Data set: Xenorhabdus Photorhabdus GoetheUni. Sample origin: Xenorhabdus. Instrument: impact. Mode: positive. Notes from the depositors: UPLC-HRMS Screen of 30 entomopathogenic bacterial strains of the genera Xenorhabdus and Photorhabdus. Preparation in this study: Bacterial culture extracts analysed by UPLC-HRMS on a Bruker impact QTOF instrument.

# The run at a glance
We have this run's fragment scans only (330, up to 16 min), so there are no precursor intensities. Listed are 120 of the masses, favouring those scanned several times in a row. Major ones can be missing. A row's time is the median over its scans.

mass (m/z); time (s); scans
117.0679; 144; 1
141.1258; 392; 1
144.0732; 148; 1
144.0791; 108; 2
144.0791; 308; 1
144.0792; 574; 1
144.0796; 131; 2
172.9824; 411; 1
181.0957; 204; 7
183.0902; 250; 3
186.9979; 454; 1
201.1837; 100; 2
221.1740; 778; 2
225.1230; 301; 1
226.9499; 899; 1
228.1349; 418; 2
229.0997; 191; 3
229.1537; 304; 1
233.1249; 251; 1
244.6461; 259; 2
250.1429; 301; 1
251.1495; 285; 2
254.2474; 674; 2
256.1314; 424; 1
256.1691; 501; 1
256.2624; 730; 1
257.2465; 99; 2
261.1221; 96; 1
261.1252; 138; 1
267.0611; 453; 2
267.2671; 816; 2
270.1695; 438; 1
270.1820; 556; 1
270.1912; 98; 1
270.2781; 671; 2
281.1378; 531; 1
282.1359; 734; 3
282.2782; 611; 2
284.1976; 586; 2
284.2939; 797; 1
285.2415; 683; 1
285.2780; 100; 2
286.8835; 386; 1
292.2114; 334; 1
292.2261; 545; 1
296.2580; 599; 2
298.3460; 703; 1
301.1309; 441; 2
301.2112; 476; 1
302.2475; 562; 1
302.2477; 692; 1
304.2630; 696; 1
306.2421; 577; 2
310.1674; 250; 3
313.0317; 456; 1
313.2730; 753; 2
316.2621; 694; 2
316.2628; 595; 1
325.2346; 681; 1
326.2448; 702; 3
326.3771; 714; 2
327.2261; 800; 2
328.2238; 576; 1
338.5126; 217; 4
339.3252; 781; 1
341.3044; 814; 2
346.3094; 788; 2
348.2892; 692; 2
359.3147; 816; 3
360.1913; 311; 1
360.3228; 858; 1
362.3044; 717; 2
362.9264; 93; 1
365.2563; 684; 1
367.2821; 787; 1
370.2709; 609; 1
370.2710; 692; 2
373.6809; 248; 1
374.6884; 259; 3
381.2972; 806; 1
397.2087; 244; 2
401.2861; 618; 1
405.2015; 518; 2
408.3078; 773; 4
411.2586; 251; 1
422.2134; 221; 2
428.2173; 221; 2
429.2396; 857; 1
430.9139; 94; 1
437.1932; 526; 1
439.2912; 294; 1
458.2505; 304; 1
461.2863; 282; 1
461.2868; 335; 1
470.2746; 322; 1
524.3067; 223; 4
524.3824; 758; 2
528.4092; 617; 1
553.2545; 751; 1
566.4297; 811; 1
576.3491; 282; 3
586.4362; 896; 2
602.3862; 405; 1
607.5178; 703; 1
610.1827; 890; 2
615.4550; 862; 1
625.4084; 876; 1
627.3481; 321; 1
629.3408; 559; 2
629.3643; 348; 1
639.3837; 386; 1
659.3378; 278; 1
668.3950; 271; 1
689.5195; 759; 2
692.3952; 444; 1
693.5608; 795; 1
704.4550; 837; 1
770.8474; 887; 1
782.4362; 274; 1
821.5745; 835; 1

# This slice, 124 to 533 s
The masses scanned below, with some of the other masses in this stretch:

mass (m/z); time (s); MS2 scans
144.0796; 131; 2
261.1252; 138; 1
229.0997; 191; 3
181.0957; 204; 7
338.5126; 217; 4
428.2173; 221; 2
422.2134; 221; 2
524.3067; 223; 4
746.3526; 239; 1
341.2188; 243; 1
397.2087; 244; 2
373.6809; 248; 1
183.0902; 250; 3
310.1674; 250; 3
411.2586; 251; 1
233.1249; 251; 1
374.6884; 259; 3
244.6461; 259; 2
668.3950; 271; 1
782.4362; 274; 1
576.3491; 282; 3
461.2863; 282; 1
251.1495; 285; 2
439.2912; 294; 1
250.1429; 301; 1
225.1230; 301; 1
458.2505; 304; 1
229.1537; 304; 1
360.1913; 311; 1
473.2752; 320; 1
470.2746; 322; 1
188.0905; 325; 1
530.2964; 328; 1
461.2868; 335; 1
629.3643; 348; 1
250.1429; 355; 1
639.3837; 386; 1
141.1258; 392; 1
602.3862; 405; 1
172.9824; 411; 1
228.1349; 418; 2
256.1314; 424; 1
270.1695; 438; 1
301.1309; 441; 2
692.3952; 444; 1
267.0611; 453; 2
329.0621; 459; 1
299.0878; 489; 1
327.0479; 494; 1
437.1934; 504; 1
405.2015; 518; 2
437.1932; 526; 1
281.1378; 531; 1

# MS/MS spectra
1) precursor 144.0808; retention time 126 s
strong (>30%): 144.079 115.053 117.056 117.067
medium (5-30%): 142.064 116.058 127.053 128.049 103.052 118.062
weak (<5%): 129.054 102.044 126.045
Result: Composition C10H10N+; not identified further. (p = 0.98).
Annotated peaks:
  144.079 precursor
  128.049 C9H6N+ loss of CH4
  127.053 C10H7+ loss of NH3
  115.053 C9H7+ loss of CH3N
  103.052 C8H7+ loss of C2H3N

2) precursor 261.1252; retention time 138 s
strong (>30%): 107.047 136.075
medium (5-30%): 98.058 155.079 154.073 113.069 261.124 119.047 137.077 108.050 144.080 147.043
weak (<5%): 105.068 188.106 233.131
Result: [M+H]+ of cyclo(tyrosyl-prolyl) (C14H16N2O3); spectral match. N1=C(O)C2CCCN2C(=O)C1Cc1ccc(O)cc1.
Annotated peaks:
  261.124 precursor
  188.106 C12H14NO+ loss of C2H3NO2
  155.079 C7H11N2O2+ (*C1N=C(O)C2CCCN2C1=O)
  147.043 C9H7O2+ loss of C5H10N2O
  136.075 C8H10NO+ tyrosine immonium
  119.047 C8H7O+ loss of C6H10N2O2
  113.069 C5H9N2O+ loss of C9H8O2
  107.047 C7H7O+ hydroxybenzyl
  98.058 C5H8NO+ loss of C9H9NO2

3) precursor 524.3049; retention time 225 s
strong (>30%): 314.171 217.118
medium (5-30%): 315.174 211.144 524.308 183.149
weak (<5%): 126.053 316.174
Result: Ion C25H42N5O7+, likely [M+H]+ of C25H41N5O7; structure open. (p = 0.99).
Ranked candidates for C25H41N5O7 [M+H]+:
  CCC(C)C(NC(=O)C1CCCN1)C(=O)N1CCCC1C(=O)N1CCCC1C(=O)NC(C(=O)O)C(C)O (in silico) (0.16)
  CC(C)CC(NC(=O)C1CCCN1)C(=O)N1CCCC1C(=O)N1CCCC1C(=O)NC(C(=O)O)C(C)O (in silico) (0.08)
  other (0.76)
Annotated peaks:
  524.308 precursor
  211.144 C11H19N2O2+
  183.149 C10H19N2O+

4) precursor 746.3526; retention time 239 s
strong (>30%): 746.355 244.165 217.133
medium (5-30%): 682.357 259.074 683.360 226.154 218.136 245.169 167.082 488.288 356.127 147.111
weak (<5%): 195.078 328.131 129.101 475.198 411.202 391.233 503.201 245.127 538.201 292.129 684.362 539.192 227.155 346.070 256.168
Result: Ion C35H52N7O9S+, likely [M+H]+ of C35H51N7O9S; structure open. (p = 0.95). Class: Polypeptides.
Ranked candidates for C35H51N7O9S [M+H]+:
  CS(=O)CCC(NC(=O)C1CCC(=O)N1)C(=O)N1CCCC1C(=O)NC(Cc1ccccc1)C(=O)N1CCCC1C(=O)NC(CCCCN)C(=O)O (in silico) (0.20)
  other (0.80)
Annotated peaks:
  746.355 precursor
  226.154 C11H20N3O2+
  147.111 C6H15N2O2+
  129.101 C6H13N2O+

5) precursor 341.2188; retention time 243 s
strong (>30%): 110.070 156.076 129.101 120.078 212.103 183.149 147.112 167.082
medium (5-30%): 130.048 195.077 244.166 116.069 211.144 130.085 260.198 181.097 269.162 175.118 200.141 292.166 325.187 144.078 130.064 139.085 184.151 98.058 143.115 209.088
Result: Tentatively prolylprolyllysine, NCCCCC(NC(=O)C1CCCN1C(=O)C1CCCN1)C(=O)O or a related isomer (C16H28N4O4, [M+H]+). The call may need more than this one scan. (p = 0.50).
Ranked candidates for C16H28N4O4 [M+H]+:
  prolylprolyllysine, NCCCCC(NC(=O)C1CCCN1C(=O)C1CCCN1)C(=O)O (0.18)
  other (0.82)
Annotated peaks:
  325.187 C15H25N4O4+ loss of CH4
  292.166 C15H22N3O3+
  211.144 C11H19N2O2+ loss of C5H10N2O2
  209.088 C10H13N2O3+ loss of C6H16N2O
  200.141 C14H18N+
  195.077 C9H11N2O3+ loss of C7H18N2O
  183.149 C10H19N2O+ loss of C6H10N2O3
  175.118 C6H15N4O2+ loss of C10H14O2
  167.082 C13H11+
  156.076 C6H10N3O2+ loss of C10H19NO2
  147.112 C6H15N2O2+ loss of C10H14N2O2
  144.078 C10H10N+
  143.115 C7H15N2O+ loss of C9H14N2O3
  139.085 C7H11N2O+
  130.085 C6H12NO2+
  130.064 C9H8N+
  130.048 C5H8NO3+
  129.101 C6H13N2O+
  120.078 C8H10N+
  116.069 C5H10NO2+
  110.070 C5H8N3+
  98.058 C5H8NO+

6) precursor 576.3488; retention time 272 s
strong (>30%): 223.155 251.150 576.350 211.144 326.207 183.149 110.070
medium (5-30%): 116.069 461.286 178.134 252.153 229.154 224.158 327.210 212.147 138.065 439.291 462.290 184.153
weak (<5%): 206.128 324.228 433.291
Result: Ion C28H46N7O6+, likely [M+H]+ of C28H45N7O6; structure open. (p = 1.00).
Ranked candidates for C28H45N7O6 [M+H]+:
  CC(C)CC(NC(=O)C1CCCN1C(=O)C(CC(C)C)NC(=O)C(N)Cc1cnc[nH]1)C(=O)N1CCCC1C(=O)O (0.13)
  CCC(C)C(NC(=O)C1CCCN1C(=O)C(NC(=O)C(N)Cc1cnc[nH]1)C(C)CC)C(=O)N1CCCC1C(=O)O (in silico) (0.04)
  CCC(C)C(NC(=O)C(N)Cc1cnc[nH]1)C(=O)N1CCCC1C(=O)NC(CC(C)C)C(=O)N1CCCC1C(=O)O (in silico) (0.03)
  other (0.80)
Annotated peaks:
  576.350 precursor
  183.149 C10H19N2O+
  138.065 C6H8N3O+
  116.069 C5H10NO2+
  110.070 C5H8N3+

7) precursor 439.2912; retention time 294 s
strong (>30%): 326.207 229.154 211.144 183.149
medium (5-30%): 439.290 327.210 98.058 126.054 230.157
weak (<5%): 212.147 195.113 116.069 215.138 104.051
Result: Ion C22H39N4O5+, likely [M+H]+ of C22H38N4O5; structure open. (p = 0.98). Class: Polypeptides.
Ranked candidates for C22H38N4O5 [M+H]+:
  CC(C)CC(N)C(=O)N1CCCC1C(=O)N1CCCC1C(=O)NC(CC(C)C)C(=O)O (0.09)
  CCC(C)C(N)C(=O)N1CCCC1C(=O)N1CCCC1C(=O)NC(CC(C)C)C(=O)O (in silico) (0.07)
  CCC(C)C(NC(=O)C1CCCN1C(=O)C1CCCN1C(=O)C(N)CC(C)C)C(=O)O (in silico) (0.04)
  CCC(C)C(N)C(=O)N1CCCC1C(=O)N1CCCC1C(=O)NC(C(=O)O)C(C)CC (in silico) (0.04)
  other (0.76)
Annotated peaks:
  439.290 precursor
  183.149 C10H19N2O+
  126.054 C6H8NO2+
  98.058 C5H8NO+

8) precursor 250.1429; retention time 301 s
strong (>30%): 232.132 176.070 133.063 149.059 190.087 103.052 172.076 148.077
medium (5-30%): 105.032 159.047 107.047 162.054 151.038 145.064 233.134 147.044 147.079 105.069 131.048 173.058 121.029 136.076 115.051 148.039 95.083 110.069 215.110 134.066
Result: Composition C14H20NO3+; not identified further. (p = 0.99).
Annotated peaks:
  232.132 C14H18NO2+ loss of H2O
  176.070 C10H10NO2+ loss of C4H10O
  173.058 C11H9O2+
  162.054 C9H8NO2+ loss of C5H12O
  151.038 C8H7O3+ loss of C6H13N
  149.059 C9H9O2+ loss of C5H11NO
  148.039 C8H6NO2+ loss of C6H14O
  147.079 C10H11O+ loss of C4H9NO2
  147.044 C9H7O2+ loss of C5H13NO
  145.064 C10H9O+ loss of C4H11NO2
  136.076 C8H10NO+ loss of C6H10O2
  133.063 C9H9O+ loss of C5H11NO2
  131.048 C9H7O+ loss of C5H13NO2
  121.029 C7H5O2+ loss of C7H15NO
  107.047 C7H7O+ loss of C7H13NO2
  105.069 C8H9+ loss of C6H11NO3
  105.032 C7H5O+ loss of C7H15NO2
  103.052 C8H7+ loss of C6H13NO3
  95.083 C7H11+ loss of C7H9NO3

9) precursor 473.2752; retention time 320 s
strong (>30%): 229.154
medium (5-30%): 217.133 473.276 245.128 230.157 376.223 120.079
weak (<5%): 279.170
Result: Ion C25H37N4O5+, likely [M+H]+ of C25H36N4O5; structure open. (p = 1.00).
Ranked candidates for C25H36N4O5 [M+H]+:
  CCC(C)C(NC(=O)C1CCCN1C(=O)C(Cc1ccccc1)NC(=O)C1CCCN1)C(=O)O (in silico) (0.19)
  CC(C)CC(NC(=O)C1CCCN1C(=O)C(Cc1ccccc1)NC(=O)C1CCCN1)C(=O)O (in silico) (0.03)
  other (0.78)
Annotated peaks:
  473.276 precursor
  217.133 C13H17N2O+
  120.079 C8H10N+

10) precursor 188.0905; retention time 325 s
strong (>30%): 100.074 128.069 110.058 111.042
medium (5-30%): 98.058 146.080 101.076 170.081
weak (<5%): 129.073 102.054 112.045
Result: Composition C8H14NO4+; not identified further. (p = 1.00).
Annotated peaks:
  170.081 C8H12NO3+ loss of H2O
  146.080 C6H12NO3+ loss of C2H2O
  128.069 C6H10NO2+ loss of C2H4O2
  111.042 C6H7O2+ loss of C2H7NO2
  110.058 C6H8NO+ loss of C2H6O3
  100.074 C5H10NO+ loss of C3H4O3
  98.058 C5H8NO+ loss of C3H6O3

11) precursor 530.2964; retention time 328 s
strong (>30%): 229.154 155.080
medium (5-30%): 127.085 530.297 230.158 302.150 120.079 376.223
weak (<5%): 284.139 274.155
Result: Ion C27H40N5O6+, likely [M+H]+ of C27H39N5O6; structure open. (p = 0.99).
Ranked candidates for C27H39N5O6 [M+H]+:
  CCC(C)C(NC(=O)C1CCCN1C(=O)C(Cc1ccccc1)NC(=O)C1CCCN1C(=O)CN)C(=O)O (0.49)
  CC(C)CC(NC(=O)C1CCCN1C(=O)C(Cc1ccccc1)NC(=O)C1CCCN1C(=O)CN)C(=O)O (0.21)
  other (0.30)
Annotated peaks:
  530.297 precursor
  302.150 C16H20N3O3+
  155.080 C7H11N2O2+
  127.085 C6H11N2O+
  120.079 C8H10N+

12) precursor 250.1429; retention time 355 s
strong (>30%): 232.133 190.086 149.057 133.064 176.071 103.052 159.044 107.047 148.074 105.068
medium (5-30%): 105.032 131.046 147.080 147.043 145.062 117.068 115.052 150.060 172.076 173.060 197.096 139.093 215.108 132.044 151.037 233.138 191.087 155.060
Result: Composition C14H20NO3+; not identified further. (p = 0.99).
Annotated peaks:
  232.133 C14H18NO2+ loss of H2O
  197.096 C14H13O+ loss of 2 H2O + NH3
  190.086 C11H12NO2+ loss of C3H8O
  172.076 C11H10NO+
  151.037 C8H7O3+ loss of C6H13N
  149.057 C9H9O2+ loss of C5H11NO
  148.074 C9H10NO+ loss of C5H10O2
  147.080 C10H11O+ loss of C4H9NO2
  147.043 C9H7O2+ loss of C5H13NO
  145.062 C10H9O+ loss of C4H11NO2
  133.064 C9H9O+ loss of C5H11NO2
  132.044 C8H6NO+ loss of C6H14O2
  117.068 C9H9+ loss of C5H11NO3
  115.052 C9H7+ loss of C5H13NO3
  107.047 C7H7O+ loss of C7H13NO2
  105.068 C8H9+ loss of C6H11NO3
  105.032 C7H5O+ loss of C7H15NO2
  103.052 C8H7+ loss of C6H13NO3

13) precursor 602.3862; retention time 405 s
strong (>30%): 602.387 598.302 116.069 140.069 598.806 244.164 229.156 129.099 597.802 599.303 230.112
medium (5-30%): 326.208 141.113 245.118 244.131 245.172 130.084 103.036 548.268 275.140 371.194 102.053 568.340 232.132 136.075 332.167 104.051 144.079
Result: Low-mass fragments fit 116.069 C5H10NO2+, 102.053 C4H8NO2+. Formula: undetermined. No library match.

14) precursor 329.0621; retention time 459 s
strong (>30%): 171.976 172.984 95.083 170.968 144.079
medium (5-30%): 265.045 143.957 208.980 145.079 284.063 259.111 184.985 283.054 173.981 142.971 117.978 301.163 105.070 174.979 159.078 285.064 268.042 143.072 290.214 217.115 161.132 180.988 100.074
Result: Losses from the precursor: CH2O2 to 283.054, CH2O2 + H2O to 265.045. Formula: undetermined. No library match.

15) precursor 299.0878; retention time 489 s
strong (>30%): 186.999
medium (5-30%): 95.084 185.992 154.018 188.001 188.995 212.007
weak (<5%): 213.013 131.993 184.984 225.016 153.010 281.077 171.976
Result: Formula: undetermined. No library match.

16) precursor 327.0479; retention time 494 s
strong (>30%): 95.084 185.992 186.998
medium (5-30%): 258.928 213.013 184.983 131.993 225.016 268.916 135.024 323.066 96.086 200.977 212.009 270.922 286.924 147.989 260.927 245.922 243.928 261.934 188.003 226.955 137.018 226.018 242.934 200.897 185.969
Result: Formula candidates: C11H12N4O6P+ 0.17. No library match.

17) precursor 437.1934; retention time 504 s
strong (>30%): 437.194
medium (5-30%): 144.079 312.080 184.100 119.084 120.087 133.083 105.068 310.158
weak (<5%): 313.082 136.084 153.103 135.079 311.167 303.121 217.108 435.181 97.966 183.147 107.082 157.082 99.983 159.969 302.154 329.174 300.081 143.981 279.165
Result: Tentative composition C24H30NaO6+. This ion alone may not settle the call.

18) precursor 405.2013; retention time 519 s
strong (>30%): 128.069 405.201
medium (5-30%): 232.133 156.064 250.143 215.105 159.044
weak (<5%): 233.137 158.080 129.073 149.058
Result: Ion C21H29N2O6+, likely [M+H]+ of C21H28N2O6; structure open. (p = 0.90). Class: Benzopyrans.
Ranked candidates for C21H28N2O6 [M+H]+:
  CC(C)CC(NC(=O)C(O)C(=O)C1CCCN1)C1Cc2cccc(O)c2C(=O)O1 (in silico) (0.14)
  other (0.86)
Annotated peaks:
  405.201 precursor
  250.143 C14H20NO3+ loss of C7H9NO3
  232.133 C14H18NO2+ loss of C7H11NO4
  215.105 C14H15O2+ loss of C7H14N2O4
  159.044 C10H7O2+
  158.080 C7H12NO3+
  156.064 C7H10NO3+
  149.058 C9H9O2+
  128.069 C6H10NO2+

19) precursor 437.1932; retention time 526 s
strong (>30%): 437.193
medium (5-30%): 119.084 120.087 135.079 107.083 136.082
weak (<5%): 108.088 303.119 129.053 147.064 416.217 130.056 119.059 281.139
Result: Tentatively Dimethyldibenzylidene sorbitol, Cc1ccc(C2OC3COC(c4ccc(C)c(C)c4)OC3C(C(O)CO)O2)cc1C or a related isomer (C24H30O6, [M+Na]+). This scan alone may not settle the call. (p = 0.50).
Ranked candidates for C24H30O6 [M+Na]+:
  Dimethyldibenzylidene sorbitol, Cc1ccc(C2OC3COC(c4ccc(C)c(C)c4)OC3C(C(O)CO)O2)cc1C (0.14)
  CCc1ccc(C2OC3COC(c4ccc(CC)cc4)OC3C(C(O)CO)O2)cc1 (0.13)
  Cc1cc(C)cc(C2OC3COC(c4cc(C)cc(C)c4)OC3C(C(O)CO)O2)c1 (0.03)
  other (0.70)
Annotated peaks:
  437.193 precursor
  147.064 C6H11O4+
  135.079 C9H11O+
  129.053 C6H9O3+
  119.084 C9H11+

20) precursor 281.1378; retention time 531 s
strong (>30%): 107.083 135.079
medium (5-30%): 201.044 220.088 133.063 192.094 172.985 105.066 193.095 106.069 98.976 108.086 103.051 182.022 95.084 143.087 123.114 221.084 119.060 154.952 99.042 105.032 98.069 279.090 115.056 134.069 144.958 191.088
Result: Tentative composition C15H21O5+. (p = 0.60).
Annotated peaks:
  191.088 C8H15O5+ loss of C7H6
  135.079 C9H11O+ loss of C6H10O4
  133.063 C9H9O+ loss of C6H12O4
  123.114 C9H15+ loss of C6H6O5
  107.083 C8H11+ loss of C7H10O5
  105.032 C7H5O+ loss of C8H16O4
  99.042 C5H7O2+ loss of C10H14O3
  95.084 C7H11+ loss of C8H10O5

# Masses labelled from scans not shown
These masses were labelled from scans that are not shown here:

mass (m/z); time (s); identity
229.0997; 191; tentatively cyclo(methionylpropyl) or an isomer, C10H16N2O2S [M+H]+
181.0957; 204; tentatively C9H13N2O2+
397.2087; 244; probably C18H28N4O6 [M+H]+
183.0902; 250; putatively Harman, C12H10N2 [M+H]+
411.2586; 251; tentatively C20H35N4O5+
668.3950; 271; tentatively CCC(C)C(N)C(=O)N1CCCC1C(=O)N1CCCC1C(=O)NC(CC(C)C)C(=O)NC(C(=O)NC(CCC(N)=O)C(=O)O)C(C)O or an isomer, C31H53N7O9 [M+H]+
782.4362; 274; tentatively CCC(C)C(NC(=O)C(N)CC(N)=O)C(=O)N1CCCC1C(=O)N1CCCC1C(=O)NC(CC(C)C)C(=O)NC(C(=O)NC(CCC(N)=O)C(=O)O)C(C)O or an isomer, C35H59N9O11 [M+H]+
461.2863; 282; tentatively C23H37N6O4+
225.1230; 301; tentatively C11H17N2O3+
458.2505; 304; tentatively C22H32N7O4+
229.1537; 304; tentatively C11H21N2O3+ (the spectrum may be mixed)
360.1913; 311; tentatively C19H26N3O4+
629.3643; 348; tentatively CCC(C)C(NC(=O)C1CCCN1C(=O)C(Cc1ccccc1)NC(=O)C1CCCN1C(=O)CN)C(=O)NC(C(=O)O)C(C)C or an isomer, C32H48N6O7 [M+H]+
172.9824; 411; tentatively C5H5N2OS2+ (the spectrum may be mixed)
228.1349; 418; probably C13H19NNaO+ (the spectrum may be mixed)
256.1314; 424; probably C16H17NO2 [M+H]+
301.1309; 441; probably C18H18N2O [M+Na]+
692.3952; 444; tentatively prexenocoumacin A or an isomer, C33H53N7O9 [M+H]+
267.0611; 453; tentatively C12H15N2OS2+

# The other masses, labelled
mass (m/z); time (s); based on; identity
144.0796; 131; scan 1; C10H10N+
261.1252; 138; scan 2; putatively cyclo(tyrosyl-prolyl), C14H16N2O3 [M+H]+
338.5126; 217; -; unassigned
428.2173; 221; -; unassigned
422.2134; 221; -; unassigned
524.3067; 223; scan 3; probably C25H41N5O7 [M+H]+
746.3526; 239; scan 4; probably C35H51N7O9S [M+H]+
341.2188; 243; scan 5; tentatively prolylprolyllysine or an isomer, C16H28N4O4 [M+H]+
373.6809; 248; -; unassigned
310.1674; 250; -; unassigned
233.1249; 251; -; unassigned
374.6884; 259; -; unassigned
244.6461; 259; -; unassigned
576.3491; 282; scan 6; probably C28H45N7O6 [M+H]+
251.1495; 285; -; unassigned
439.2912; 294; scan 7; probably C22H38N4O5 [M+H]+
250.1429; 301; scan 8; C14H20NO3+
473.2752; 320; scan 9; probably C25H36N4O5 [M+H]+
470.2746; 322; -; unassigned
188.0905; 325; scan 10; C8H14NO4+
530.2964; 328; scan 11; probably C27H39N5O6 [M+H]+
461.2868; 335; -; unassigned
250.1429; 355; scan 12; C14H20NO3+
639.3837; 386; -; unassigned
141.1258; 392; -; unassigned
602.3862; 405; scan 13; unassigned
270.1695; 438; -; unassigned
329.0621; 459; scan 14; unassigned
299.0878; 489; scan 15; unassigned
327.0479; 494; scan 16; unassigned
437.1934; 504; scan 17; tentatively C24H30NaO6+
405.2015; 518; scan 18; probably C21H28N2O6 [M+H]+
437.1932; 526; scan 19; tentatively Dimethyldibenzylidene sorbitol or an isomer, C24H30O6 [M+Na]+
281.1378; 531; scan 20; tentatively C15H21O5+